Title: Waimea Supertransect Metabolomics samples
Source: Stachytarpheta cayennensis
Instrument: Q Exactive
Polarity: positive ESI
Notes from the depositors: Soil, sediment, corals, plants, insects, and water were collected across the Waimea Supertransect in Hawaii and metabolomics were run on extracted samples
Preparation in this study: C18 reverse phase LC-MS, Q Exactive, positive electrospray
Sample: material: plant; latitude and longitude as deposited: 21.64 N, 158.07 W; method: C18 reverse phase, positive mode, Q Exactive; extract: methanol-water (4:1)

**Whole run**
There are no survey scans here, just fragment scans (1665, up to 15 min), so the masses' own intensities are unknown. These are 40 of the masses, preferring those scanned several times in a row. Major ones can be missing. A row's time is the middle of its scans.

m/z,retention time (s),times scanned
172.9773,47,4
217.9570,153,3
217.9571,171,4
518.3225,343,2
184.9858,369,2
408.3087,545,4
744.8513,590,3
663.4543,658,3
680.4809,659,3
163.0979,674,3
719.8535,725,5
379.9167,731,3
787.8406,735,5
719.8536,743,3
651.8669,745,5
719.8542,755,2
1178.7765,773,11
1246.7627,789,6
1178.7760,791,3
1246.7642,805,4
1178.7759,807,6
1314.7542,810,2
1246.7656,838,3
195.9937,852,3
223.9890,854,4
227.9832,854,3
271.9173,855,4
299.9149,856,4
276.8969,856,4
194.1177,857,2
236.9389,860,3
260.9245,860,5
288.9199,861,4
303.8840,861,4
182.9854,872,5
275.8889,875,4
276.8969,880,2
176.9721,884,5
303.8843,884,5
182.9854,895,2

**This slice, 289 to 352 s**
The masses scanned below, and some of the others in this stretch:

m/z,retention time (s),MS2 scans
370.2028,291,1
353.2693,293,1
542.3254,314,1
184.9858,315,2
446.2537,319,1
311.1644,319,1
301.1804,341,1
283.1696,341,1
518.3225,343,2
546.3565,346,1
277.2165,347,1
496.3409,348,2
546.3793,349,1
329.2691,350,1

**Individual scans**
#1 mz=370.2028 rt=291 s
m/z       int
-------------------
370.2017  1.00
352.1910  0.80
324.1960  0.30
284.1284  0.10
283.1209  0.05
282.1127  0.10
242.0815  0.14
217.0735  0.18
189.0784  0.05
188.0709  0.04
Ion formula probably C22H28NO4+.
Peak formulas, by exact mass: 370.2017 C22H28NO4+ (precursor); 352.1910 C22H26NO3+ (H2O lost); 324.1960 C21H26NO2+ (CH2O2 lost); 284.1284 C17H18NO3+ (C5H10O lost); 282.1127 C17H16NO3+ (C5H12O lost); 242.0815 C14H12NO3+; 217.0735 C12H11NO3+•; 188.0709 C11H10NO2+

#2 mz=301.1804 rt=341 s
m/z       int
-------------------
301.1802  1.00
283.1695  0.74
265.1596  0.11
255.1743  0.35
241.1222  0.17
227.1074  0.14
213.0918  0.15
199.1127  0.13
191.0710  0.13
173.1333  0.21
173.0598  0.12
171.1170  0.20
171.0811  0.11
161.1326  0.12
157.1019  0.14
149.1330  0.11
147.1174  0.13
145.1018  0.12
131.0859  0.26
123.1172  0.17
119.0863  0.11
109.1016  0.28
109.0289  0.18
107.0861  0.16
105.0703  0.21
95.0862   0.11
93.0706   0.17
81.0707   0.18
The ion is C19H25O3+.
Ranked candidates for C19H26O4 [M+H-H2O]+: CC(C)=CCCC(C)=CCC(C=O)=CCCC1=CC(=O)OC1O, p=0.20; CC1(C)CCCC2(C)C1CCC1(O)c3occc3C(=O)C(O)C12 (in silico), p=0.04; something else, p=0.76
Peak formulas, by exact mass: 301.1802 C19H25O3+ (precursor); 283.1695 C19H23O2+ (H2O lost); 265.1596 C19H21O+ (2 H2O lost); 227.1074 C15H15O2+ (C4H10O lost); 213.0918 C14H13O2+ (C5H12O lost); 199.1127 C14H15O+; 191.0710 C11H11O3+; 173.1333 C13H17+; 173.0598 C11H9O2+; 171.1170 C13H15+; 171.0811 C12H11O+; 161.1326 C12H17+; 157.1019 C12H13+; 149.1330 C11H17+; 147.1174 C11H15+; 145.1018 C11H13+; 131.0859 C10H11+; 123.1172 C9H15+; 119.0863 C9H11+; 109.1016 C8H13+; 109.0289 C6H5O2+; 107.0861 C8H11+; 105.0703 C8H9+; 95.0862 C7H11+; 93.0706 C7H9+; 81.0707 C6H9+

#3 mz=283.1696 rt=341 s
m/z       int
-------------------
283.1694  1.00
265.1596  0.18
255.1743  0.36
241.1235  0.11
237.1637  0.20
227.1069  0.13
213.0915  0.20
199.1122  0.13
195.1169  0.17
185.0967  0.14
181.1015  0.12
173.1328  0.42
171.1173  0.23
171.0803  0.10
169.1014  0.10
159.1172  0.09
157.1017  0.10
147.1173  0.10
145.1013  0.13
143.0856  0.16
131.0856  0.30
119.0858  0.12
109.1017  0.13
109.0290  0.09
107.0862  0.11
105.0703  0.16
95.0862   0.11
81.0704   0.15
The ion is C19H23O2+.
Peak formulas, by exact mass: 283.1694 C19H23O2+ (precursor); 265.1596 C19H21O+ (H2O lost); 241.1235 C16H17O2+ (C3H6 lost); 227.1069 C15H15O2+ (C4H8 lost); 213.0915 C14H13O2+ (C5H10 lost); 199.1122 C14H15O+ (C5H8O lost); 195.1169 C15H15+ (C4H8O2 lost); 185.0967 C13H13O+ (C6H10O lost); 181.1015 C14H13+; 173.1328 C13H17+; 171.1173 C13H15+; 171.0803 C12H11O+; 169.1014 C13H13+; 159.1172 C12H15+; 157.1017 C12H13+; 147.1173 C11H15+; 145.1013 C11H13+; 143.0856 C11H11+; 131.0856 C10H11+; 119.0858 C9H11+; 109.1017 C8H13+; 109.0290 C6H5O2+; 107.0862 C8H11+; 105.0703 C8H9+; 95.0862 C7H11+; 81.0704 C6H9+

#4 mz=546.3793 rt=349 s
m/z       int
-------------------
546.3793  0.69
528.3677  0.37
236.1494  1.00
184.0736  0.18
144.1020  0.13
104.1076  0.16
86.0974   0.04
Level 3: LDGTS 22:6 | C32H51NO6 | [M+H]+.
Peak formulas, by exact mass: 546.3793 C32H52NO6+ (precursor); 236.1494 C10H22NO5+; 144.1020 C7H14NO2+

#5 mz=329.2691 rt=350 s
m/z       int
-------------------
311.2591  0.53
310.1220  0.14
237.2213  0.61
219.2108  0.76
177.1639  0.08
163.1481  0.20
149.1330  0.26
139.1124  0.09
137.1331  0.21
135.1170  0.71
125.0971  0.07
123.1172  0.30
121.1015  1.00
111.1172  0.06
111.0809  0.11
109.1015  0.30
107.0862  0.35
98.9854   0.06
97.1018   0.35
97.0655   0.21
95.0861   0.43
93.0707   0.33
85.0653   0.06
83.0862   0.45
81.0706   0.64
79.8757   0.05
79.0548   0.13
The ion is C19H37O4+. Likely class: Glycerolipids.
Peak formulas, by exact mass: 311.2591 C19H35O3+ (H2O lost); 219.2108 C16H27+; 177.1639 C13H21+; 163.1481 C12H19+; 149.1330 C11H17+; 139.1124 C9H15O+; 137.1331 C10H17+; 135.1170 C10H15+; 125.0971 C8H13O+; 123.1172 C9H15+; 121.1015 C9H13+; 111.1172 C8H15+; 111.0809 C7H11O+; 109.1015 C8H13+; 107.0862 C8H11+; 97.1018 C7H13+; 97.0655 C6H9O+; 95.0861 C7H11+; 93.0707 C7H9+; 85.0653 C5H9O+; 83.0862 C6H11+; 81.0706 C6H9+; 79.0548 C6H7+

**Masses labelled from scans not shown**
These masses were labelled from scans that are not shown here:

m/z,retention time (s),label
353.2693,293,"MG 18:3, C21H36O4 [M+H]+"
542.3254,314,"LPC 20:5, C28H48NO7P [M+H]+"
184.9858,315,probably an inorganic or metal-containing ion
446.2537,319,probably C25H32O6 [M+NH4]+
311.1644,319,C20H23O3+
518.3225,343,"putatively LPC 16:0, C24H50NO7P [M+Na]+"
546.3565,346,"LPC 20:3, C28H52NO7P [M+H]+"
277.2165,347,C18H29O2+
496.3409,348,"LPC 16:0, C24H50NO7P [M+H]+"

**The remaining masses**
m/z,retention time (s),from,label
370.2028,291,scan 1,tentatively C22H28NO4+
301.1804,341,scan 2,C19H25O3+
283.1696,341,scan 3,C19H23O2+
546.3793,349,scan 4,"LDGTS 22:6, C32H51NO6 [M+H]+"
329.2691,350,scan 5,C19H37O4+